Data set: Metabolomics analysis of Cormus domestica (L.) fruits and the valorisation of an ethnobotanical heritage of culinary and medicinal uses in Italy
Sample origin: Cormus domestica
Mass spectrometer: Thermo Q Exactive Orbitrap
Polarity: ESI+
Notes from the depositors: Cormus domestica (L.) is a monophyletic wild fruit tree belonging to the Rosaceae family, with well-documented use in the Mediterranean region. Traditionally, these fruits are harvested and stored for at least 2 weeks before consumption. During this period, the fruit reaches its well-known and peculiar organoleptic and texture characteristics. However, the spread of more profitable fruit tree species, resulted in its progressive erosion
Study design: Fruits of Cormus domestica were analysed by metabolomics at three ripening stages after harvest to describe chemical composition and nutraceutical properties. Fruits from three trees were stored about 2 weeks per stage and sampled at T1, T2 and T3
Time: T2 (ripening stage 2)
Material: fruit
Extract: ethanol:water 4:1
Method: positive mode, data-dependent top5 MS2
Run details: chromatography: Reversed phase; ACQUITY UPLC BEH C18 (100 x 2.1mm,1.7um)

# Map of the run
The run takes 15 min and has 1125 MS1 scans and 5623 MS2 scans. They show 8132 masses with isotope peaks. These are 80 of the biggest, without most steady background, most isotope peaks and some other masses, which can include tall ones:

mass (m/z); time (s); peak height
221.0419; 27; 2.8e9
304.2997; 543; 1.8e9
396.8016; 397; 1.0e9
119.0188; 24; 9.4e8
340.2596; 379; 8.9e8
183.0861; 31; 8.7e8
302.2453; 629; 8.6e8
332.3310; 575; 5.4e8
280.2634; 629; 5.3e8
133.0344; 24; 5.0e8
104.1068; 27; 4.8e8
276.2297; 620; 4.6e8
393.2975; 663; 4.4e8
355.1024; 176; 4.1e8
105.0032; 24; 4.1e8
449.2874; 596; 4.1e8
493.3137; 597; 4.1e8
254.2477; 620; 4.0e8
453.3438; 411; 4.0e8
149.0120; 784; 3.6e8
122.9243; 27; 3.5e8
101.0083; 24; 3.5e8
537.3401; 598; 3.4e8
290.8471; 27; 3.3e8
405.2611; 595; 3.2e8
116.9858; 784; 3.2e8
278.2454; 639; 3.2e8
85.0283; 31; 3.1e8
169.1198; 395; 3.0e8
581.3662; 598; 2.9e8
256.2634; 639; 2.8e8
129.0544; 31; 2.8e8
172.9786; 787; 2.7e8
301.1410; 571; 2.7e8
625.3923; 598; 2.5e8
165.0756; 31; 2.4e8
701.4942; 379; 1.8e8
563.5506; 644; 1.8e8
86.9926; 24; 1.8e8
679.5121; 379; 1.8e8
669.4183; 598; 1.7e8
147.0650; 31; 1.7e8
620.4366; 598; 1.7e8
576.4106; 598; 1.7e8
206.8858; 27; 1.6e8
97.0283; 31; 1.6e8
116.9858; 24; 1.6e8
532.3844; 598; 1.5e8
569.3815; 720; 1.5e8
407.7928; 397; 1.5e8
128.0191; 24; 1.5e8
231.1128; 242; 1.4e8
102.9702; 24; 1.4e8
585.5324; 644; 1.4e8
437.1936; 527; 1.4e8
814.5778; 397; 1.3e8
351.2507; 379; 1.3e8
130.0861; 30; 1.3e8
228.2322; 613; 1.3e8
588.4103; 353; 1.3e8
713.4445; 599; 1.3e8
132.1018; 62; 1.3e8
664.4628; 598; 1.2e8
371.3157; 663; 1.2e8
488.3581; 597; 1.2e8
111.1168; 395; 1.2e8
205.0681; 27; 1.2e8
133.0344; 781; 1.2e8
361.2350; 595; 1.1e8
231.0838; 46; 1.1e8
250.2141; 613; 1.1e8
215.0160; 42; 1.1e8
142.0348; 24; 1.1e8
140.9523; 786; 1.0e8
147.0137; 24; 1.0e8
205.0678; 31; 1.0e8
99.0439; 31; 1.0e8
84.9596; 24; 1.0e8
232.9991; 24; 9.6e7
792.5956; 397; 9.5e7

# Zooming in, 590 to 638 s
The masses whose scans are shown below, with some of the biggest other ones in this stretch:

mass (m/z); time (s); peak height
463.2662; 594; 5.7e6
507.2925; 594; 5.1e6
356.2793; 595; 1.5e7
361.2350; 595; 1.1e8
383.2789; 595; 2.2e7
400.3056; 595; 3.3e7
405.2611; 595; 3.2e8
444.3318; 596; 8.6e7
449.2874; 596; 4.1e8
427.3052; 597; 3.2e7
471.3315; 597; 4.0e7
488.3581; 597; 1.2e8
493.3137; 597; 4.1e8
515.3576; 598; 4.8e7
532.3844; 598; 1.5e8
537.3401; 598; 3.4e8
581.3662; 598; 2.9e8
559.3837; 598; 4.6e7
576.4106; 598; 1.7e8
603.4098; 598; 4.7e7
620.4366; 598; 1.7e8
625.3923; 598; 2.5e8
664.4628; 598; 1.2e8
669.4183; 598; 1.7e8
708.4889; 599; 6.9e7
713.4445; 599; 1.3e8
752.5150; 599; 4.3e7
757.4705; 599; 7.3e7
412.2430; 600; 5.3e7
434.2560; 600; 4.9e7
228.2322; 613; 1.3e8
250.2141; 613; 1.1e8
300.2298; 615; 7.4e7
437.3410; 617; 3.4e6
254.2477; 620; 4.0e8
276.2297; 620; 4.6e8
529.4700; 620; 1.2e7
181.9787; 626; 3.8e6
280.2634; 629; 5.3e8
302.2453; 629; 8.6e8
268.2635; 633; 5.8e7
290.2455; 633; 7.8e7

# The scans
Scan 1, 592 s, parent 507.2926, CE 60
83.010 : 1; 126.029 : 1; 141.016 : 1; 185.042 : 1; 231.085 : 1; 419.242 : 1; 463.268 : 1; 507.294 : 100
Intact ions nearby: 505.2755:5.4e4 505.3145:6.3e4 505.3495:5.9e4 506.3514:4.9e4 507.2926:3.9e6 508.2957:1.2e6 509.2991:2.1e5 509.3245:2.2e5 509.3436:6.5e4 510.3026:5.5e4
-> Assigned ions: 231.085 C8H16NaO6+, 185.042 C6H10NaO5+. Best ion formula, uncertain: C26H44NaO8+.

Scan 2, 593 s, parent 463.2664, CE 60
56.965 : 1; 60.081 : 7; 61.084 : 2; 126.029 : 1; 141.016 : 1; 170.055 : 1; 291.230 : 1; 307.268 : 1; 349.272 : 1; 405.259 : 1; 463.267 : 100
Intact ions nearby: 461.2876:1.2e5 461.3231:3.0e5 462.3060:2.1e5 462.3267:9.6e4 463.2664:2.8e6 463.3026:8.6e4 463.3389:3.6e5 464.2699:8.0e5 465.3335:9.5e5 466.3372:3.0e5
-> Best ion formula, uncertain: C24H40NaO7+. Possibly formed in the source.

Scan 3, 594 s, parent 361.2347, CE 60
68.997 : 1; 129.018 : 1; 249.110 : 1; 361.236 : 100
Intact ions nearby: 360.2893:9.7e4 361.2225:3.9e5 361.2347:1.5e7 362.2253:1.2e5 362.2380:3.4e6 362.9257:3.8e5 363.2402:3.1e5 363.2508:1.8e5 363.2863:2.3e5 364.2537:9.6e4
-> Best ion formula, uncertain: C20H34NaO4+. This scan alone may not settle the call.

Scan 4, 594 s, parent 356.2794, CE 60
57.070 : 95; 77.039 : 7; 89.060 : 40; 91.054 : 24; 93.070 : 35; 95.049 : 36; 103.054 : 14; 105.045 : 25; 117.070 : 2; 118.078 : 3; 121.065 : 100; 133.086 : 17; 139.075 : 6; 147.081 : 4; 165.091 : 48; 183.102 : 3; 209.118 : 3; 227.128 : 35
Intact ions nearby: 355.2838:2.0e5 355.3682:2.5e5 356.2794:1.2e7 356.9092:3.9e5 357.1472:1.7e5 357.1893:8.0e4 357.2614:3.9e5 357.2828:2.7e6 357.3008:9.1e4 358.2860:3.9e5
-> Peaks explained: 165.091 C10H13O2+, 121.065 C8H9O+, 57.070 C4H9+. [M+NH4]+ of C20H34O4, probably CC(C)(C)CC(C)(C)c1ccc(OCCOCCOCCO)cc1. Likely class: Benzene and substituted derivatives.
Candidates for C20H34O4 [M+NH4]+, with the chance of each: CC(C)(C)CC(C)(C)c1ccc(OCCOCCOCCO)cc1 71%; other 29%

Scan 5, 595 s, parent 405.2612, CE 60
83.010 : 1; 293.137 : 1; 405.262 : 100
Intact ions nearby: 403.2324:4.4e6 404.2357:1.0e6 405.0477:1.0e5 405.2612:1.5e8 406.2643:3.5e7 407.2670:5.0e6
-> Assigned product ions: 293.137 C14H22NaO5+, 83.010 C2H4NaO2+. Best ion formula, uncertain: C22H38NaO5+.

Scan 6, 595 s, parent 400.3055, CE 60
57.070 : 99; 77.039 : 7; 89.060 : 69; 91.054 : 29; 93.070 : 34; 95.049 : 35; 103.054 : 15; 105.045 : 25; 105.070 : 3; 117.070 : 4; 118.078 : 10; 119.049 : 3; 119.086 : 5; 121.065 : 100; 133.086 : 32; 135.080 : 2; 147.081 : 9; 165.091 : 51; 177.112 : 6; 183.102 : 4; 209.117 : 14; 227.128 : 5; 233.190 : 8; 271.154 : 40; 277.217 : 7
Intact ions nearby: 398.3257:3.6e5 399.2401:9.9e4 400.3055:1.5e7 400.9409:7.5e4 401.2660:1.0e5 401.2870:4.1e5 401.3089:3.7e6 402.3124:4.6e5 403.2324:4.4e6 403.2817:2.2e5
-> Elutes with scan 5, and the two masses fit one molecule, C22H38O5, as [M+Na]+ there and [M+NH4]+ here. Assigned ions: 121.065 C8H9O+, 57.070 C4H9+. [M+NH4]+ of C22H38O5, probably Triton X-45(n=4), CC(C)(C)CC(C)(C)c1ccc(OCCOCCOCCOCCO)cc1.
Candidates for C22H38O5 [M+NH4]+, with the chance of each: Triton X-45(n=4), CC(C)(C)CC(C)(C)c1ccc(OCCOCCOCCOCCO)cc1 76%; other 24%

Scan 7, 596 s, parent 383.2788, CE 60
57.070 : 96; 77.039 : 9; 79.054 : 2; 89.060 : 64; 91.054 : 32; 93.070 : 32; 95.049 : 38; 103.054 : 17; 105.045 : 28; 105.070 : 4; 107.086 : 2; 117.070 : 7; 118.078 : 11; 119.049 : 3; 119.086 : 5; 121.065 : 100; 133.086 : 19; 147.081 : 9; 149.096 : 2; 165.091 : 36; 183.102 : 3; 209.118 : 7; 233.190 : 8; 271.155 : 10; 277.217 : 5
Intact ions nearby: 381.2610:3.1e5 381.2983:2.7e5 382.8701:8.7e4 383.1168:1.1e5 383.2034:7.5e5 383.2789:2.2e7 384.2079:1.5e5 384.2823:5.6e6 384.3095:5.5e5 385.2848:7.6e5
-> Elutes with scan 6, and together they fit one molecule, C22H38O5, as [M+NH4]+ there and [M+H]+ here. Assigned ions: 165.091 C10H13O2+, 121.065 C8H9O+, 95.049 C6H7O+, 93.070 C7H9+, 91.054 C7H7+, 57.070 C4H9+. [M+H]+ of C22H38O5, probably Triton X-45(n=4), CC(C)(C)CC(C)(C)c1ccc(OCCOCCOCCOCCO)cc1. Likely class: Benzene and substituted derivatives.
Candidates for C22H38O5 [M+H]+, with the chance of each: Triton X-45(n=4), CC(C)(C)CC(C)(C)c1ccc(OCCOCCOCCOCCO)cc1 75%; other 25%

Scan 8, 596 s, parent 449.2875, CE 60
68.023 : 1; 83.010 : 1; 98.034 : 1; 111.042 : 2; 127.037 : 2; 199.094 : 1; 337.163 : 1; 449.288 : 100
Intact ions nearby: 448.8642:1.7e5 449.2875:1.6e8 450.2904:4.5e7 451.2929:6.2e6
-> [M+Na]+ of C24H42O6; best candidate, uncertain: CC(C)(C)CC(C)(C)c1ccc(OCCOCCOCCOCCOCCO)cc1.
Candidates for C24H42O6 [M+Na]+, with the chance of each: CC(C)(C)CC(C)(C)c1ccc(OCCOCCOCCOCCOCCO)cc1 68%; other 32%

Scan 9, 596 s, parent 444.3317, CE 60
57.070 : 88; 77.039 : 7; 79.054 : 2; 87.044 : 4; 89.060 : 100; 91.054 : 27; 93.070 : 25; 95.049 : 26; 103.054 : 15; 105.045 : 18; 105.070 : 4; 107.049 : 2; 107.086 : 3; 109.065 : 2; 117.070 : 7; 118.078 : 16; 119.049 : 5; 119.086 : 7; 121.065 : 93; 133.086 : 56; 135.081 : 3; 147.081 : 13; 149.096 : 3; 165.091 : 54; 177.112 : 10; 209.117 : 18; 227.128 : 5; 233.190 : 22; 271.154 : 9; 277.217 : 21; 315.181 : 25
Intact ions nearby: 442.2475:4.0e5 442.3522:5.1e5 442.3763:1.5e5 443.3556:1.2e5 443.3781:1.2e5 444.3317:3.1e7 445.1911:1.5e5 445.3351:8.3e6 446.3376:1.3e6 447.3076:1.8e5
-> Elutes with scan 8, and together they fit one molecule, C24H42O6, as [M+Na]+ there and [M+NH4]+ here. Peaks explained: 121.065 C8H9O+, 57.070 C4H9+. [M+NH4]+ of C24H42O6, probably CC(C)(C)CC(C)(C)c1ccc(OCCOCCOCCOCCOCCO)cc1. Likely class: Benzene and substituted derivatives.
Candidates for C24H42O6 [M+NH4]+, with the chance of each: CC(C)(C)CC(C)(C)c1ccc(OCCOCCOCCOCCOCCO)cc1 74%; other 26%

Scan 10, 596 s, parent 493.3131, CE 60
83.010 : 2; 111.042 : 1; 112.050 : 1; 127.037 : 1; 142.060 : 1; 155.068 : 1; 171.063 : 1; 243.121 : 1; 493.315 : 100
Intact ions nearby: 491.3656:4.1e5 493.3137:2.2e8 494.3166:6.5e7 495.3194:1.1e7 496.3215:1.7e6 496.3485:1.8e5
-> Assigned product ions: 171.063 C6H12NaO4+, 155.068 C6H12NaO3+, 111.042 C4H8NaO2+, 83.010 C2H4NaO2+. [M+Na]+ of C26H46O7; best candidate, uncertain: CC(C)(C)CC(C)(C)c1ccc(OCCOCCOCCOCCOCCOCCO)cc1.
Candidates for C26H46O7 [M+Na]+, with the chance of each: CC(C)(C)CC(C)(C)c1ccc(OCCOCCOCCOCCOCCOCCO)cc1 68%; other 32%

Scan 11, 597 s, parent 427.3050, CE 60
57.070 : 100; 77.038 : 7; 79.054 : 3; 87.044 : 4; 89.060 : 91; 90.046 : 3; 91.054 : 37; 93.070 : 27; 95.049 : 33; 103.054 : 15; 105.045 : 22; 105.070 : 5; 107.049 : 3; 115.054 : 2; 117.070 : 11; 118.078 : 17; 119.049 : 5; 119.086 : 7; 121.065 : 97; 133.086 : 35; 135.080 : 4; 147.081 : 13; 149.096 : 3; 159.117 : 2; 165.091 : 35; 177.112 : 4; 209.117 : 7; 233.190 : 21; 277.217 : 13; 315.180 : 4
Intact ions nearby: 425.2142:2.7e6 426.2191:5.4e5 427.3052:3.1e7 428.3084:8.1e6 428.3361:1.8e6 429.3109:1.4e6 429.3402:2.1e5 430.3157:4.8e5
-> Elutes with scan 9, and the two masses fit one molecule, C24H42O6, as [M+NH4]+ there and [M+H]+ here. Fragment formulas: 121.065 C8H9O+, 91.054 C7H7+, 57.070 C4H9+. [M+H]+ of C24H42O6; best candidate, uncertain: CC(C)(C)CC(C)(C)c1ccc(OCCOCCOCCOCCOCCO)cc1. Likely class: Benzene and substituted derivatives.
Candidates for C24H42O6 [M+H]+, with the chance of each: CC(C)(C)CC(C)(C)c1ccc(OCCOCCOCCOCCOCCO)cc1 67%; other 33%

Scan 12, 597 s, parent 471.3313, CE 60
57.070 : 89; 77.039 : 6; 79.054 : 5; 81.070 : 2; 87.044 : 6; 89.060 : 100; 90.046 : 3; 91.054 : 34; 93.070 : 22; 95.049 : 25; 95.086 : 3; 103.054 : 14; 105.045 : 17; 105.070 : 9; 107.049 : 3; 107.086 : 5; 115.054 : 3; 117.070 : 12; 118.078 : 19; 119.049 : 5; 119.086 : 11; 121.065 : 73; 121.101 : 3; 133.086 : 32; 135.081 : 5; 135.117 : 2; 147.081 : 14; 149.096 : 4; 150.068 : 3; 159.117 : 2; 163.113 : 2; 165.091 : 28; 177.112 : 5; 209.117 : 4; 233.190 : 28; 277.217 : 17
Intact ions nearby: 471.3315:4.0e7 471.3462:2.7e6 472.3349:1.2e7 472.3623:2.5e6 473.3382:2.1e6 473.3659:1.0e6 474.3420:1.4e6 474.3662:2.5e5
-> Appears at about the same time as scan 10, and the two masses fit one molecule, C26H46O7, as [M+Na]+ there and [M+H]+ here. Peaks explained: 233.190 C16H25O+, 165.091 C10H13O2+, 121.065 C8H9O+, 95.049 C6H7O+, 91.054 C7H7+, 57.070 C4H9+. [M+H]+ of C26H46O7, probably CC(C)(C)CC(C)(C)c1ccc(OCCOCCOCCOCCOCCOCCO)cc1. Likely class: Benzene and substituted derivatives.
Candidates for C26H46O7 [M+H]+, with the chance of each: CC(C)(C)CC(C)(C)c1ccc(OCCOCCOCCOCCOCCOCCO)cc1 74%; other 26%

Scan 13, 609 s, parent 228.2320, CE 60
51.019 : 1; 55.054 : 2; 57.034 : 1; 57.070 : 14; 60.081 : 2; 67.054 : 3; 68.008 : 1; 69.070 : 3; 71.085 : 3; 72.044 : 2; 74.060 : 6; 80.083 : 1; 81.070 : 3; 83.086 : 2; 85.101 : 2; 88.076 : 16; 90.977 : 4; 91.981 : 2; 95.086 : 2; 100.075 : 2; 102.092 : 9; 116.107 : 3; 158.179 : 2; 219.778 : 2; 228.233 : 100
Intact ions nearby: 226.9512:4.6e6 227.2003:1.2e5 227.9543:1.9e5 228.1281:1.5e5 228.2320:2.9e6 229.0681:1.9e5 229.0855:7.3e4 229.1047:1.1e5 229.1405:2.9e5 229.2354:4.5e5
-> Assigned product ions: 102.092 C5H12NO+, 88.076 C4H10NO+, 57.070 C4H9+. The ion is C14H30NO+. Likely class: Fatty Acyls.

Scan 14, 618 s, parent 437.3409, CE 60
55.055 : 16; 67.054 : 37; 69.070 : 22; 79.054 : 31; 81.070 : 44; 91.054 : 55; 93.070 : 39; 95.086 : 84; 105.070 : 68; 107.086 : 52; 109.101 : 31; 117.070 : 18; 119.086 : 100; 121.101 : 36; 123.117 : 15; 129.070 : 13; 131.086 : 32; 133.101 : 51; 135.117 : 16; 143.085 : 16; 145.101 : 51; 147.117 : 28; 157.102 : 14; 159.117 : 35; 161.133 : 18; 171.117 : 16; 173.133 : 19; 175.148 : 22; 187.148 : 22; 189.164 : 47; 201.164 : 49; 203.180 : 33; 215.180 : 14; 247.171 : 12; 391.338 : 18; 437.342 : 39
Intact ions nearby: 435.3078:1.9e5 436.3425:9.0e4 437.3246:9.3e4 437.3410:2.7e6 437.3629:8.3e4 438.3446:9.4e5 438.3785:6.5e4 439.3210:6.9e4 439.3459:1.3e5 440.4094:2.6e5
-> Assigned ions: 119.086 C9H11+, 95.086 C7H11+. The ion is C30H45O2+. Likely class: Prenol lipids.

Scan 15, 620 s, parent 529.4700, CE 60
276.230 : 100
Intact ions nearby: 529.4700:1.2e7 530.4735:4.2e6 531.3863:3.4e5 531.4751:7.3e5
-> The ion is C32H62N2NaO2+. Another ion of the same compound would help confirm this.

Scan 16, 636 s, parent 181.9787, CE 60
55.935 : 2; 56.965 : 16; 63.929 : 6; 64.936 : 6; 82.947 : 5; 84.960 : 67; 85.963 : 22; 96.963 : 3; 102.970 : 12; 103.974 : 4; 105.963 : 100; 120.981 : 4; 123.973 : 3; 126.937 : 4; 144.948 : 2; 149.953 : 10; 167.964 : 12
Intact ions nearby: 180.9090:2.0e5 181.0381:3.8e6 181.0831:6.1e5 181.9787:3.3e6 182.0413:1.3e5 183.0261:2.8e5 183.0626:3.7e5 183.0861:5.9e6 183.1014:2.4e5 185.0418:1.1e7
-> Reads as inorganic or metal-containing ion.

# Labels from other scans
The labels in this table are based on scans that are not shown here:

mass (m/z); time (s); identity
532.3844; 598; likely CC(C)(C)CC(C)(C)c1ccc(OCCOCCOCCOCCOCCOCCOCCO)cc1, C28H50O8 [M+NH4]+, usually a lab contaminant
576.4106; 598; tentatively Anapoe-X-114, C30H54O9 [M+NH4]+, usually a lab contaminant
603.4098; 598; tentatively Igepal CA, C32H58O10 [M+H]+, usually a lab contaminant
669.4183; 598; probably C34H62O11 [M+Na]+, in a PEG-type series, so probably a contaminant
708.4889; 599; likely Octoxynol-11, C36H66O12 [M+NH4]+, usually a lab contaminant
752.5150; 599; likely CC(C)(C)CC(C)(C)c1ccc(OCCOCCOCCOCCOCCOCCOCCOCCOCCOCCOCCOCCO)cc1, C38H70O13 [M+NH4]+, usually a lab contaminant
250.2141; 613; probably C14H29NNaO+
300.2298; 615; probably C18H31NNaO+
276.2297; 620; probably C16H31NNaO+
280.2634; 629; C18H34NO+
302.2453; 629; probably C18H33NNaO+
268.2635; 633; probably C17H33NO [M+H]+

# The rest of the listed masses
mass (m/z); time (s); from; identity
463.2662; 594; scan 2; tentatively C24H40NaO7+, in a PEG-type series, so probably a contaminant
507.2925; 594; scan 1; tentatively C26H44NaO8+, in a PEG-type series, so probably a contaminant
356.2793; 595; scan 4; likely CC(C)(C)CC(C)(C)c1ccc(OCCOCCOCCO)cc1, C20H34O4 [M+NH4]+, usually a lab contaminant
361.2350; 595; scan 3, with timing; probably [M+Na]+ of the molecule that gives 356.2793 (likely CC(C)(C)CC(C)(C)c1ccc(OCCOCCOCCO)cc1), usually a lab contaminant
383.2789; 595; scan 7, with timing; probably [M+H]+ of the molecule that gives 400.3056 (likely Triton X-45(n=4)), usually a lab contaminant
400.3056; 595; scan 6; likely Triton X-45(n=4), C22H38O5 [M+NH4]+, usually a lab contaminant
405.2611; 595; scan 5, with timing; probably [M+Na]+ of the molecule that gives 400.3056 (likely Triton X-45(n=4)), usually a lab contaminant
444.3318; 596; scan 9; likely CC(C)(C)CC(C)(C)c1ccc(OCCOCCOCCOCCOCCO)cc1, C24H42O6 [M+NH4]+, usually a lab contaminant
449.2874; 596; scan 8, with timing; probably [M+Na]+ of the molecule that gives 444.3318 (likely CC(C)(C)CC(C)(C)c1ccc(OCCOCCOCCOCCOCCO)cc1), usually a lab contaminant
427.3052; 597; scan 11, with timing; probably [M+H]+ of the molecule that gives 444.3318 (likely CC(C)(C)CC(C)(C)c1ccc(OCCOCCOCCOCCOCCO)cc1), usually a lab contaminant
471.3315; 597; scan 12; likely CC(C)(C)CC(C)(C)c1ccc(OCCOCCOCCOCCOCCOCCO)cc1, C26H46O7 [M+H]+, usually a lab contaminant
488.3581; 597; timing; probably [M+NH4]+ of the molecule that gives 471.3315 (C26H46O7), usually a lab contaminant
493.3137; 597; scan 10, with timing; probably [M+Na]+ of the molecule that gives 471.3315 (C26H46O7), usually a lab contaminant
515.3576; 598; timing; probably [M+H]+ of the molecule that gives 532.3844 (C28H50O8), usually a lab contaminant
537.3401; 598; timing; probably [M+Na]+ of the molecule that gives 532.3844 (C28H50O8), usually a lab contaminant
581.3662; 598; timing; probably [M+Na]+ of the molecule that gives 576.4106 (tentatively Anapoe-X-114), usually a lab contaminant
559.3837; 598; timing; probably [M+H]+ of the molecule that gives 576.4106 (tentatively Anapoe-X-114), usually a lab contaminant
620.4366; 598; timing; probably [M+NH4]+ of the molecule that gives 603.4098 (tentatively Igepal CA), usually a lab contaminant
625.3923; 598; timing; probably [M+Na]+ of the molecule that gives 603.4098 (tentatively Igepal CA), usually a lab contaminant
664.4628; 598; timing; probably [M+NH4]+ of the molecule that gives 669.4183 (C34H62O11), in a PEG-type series, so probably a contaminant
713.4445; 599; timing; probably [M+Na]+ of the molecule that gives 708.4889 (likely Octoxynol-11), usually a lab contaminant
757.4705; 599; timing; probably [M+Na]+ of the molecule that gives 752.5150 (C38H70O13), usually a lab contaminant
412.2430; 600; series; likely a PEG-type polymer or detergent, one of a series 44.026 Da apart in neutral mass
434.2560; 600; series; likely a PEG-type polymer or detergent, one of a series 44.026 Da apart in neutral mass
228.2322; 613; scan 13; C14H30NO+
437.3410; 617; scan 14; C30H45O2+
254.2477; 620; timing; probably [M+H]+ of the molecule that gives 276.2297 (C16H31NO)
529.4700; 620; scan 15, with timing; probably [2M+Na]+ of the molecule that gives 276.2297 (C16H31NO)
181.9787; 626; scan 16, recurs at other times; probably an inorganic or metal-containing ion (perhaps background, or a peak's tail)
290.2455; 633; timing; probably [M+Na]+ of the molecule that gives 268.2635 (C17H33NO)

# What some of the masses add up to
- At 595 s, 2 masses probably come from one molecule, likely CC(C)(C)CC(C)(C)c1ccc(OCCOCCOCCO)cc1 (C20H34O4), usually a lab contaminant: 356.2793 [M+NH4]+ and 361.2350 [M+Na]+.
- At 595 s, 3 masses probably come from one molecule, likely Triton X-45(n=4) (C22H38O5), usually a lab contaminant: 400.3056 [M+NH4]+, 383.2789 [M+H]+ and 405.2611 [M+Na]+.
- At 596 s, 3 masses probably come from one molecule, likely CC(C)(C)CC(C)(C)c1ccc(OCCOCCOCCOCCOCCO)cc1 (C24H42O6), usually a lab contaminant: 444.3318 [M+NH4]+, 427.3052 [M+H]+ and 449.2874 [M+Na]+.
- At 597 s, 3 masses probably come from one molecule, likely CC(C)(C)CC(C)(C)c1ccc(OCCOCCOCCOCCOCCOCCO)cc1 (C26H46O7), usually a lab contaminant: 471.3315 [M+H]+, 493.3137 [M+Na]+ and 488.3581 [M+NH4]+.
- At 598 s, 3 masses probably come from one molecule, likely CC(C)(C)CC(C)(C)c1ccc(OCCOCCOCCOCCOCCOCCOCCO)cc1 (C28H50O8), usually a lab contaminant: 532.3844 [M+NH4]+, 515.3576 [M+H]+ and 537.3401 [M+Na]+.
- At 598 s, 3 masses probably come from one molecule, tentatively Anapoe-X-114 (C30H54O9), usually a lab contaminant: 576.4106 [M+NH4]+, 559.3837 [M+H]+ and 581.3662 [M+Na]+.
- At 598 s, 3 masses probably come from one molecule, tentatively Igepal CA (C32H58O10), usually a lab contaminant: 603.4098 [M+H]+, 625.3923 [M+Na]+ and 620.4366 [M+NH4]+.
- At 598 s, 2 masses probably come from one molecule, C34H62O11, in a PEG-type series, so probably a contaminant: 669.4183 [M+Na]+ and 664.4628 [M+NH4]+.
- At 599 s, 2 masses probably come from one molecule, likely Octoxynol-11 (C36H66O12), usually a lab contaminant: 708.4889 [M+NH4]+ and 713.4445 [M+Na]+.
- At 599 s, 2 masses probably come from one molecule, likely CC(C)(C)CC(C)(C)c1ccc(OCCOCCOCCOCCOCCOCCOCCOCCOCCOCCOCCOCCO)cc1 (C38H70O13), usually a lab contaminant: 752.5150 [M+NH4]+ and 757.4705 [M+Na]+.
- At 620 s, 3 masses probably come from one molecule, C16H31NO: 276.2297 [M+Na]+, 254.2477 [M+H]+ and 529.4700 [2M+Na]+.
- At 633 s, 2 masses probably come from one molecule, C17H33NO: 268.2635 [M+H]+ and 290.2455 [M+Na]+.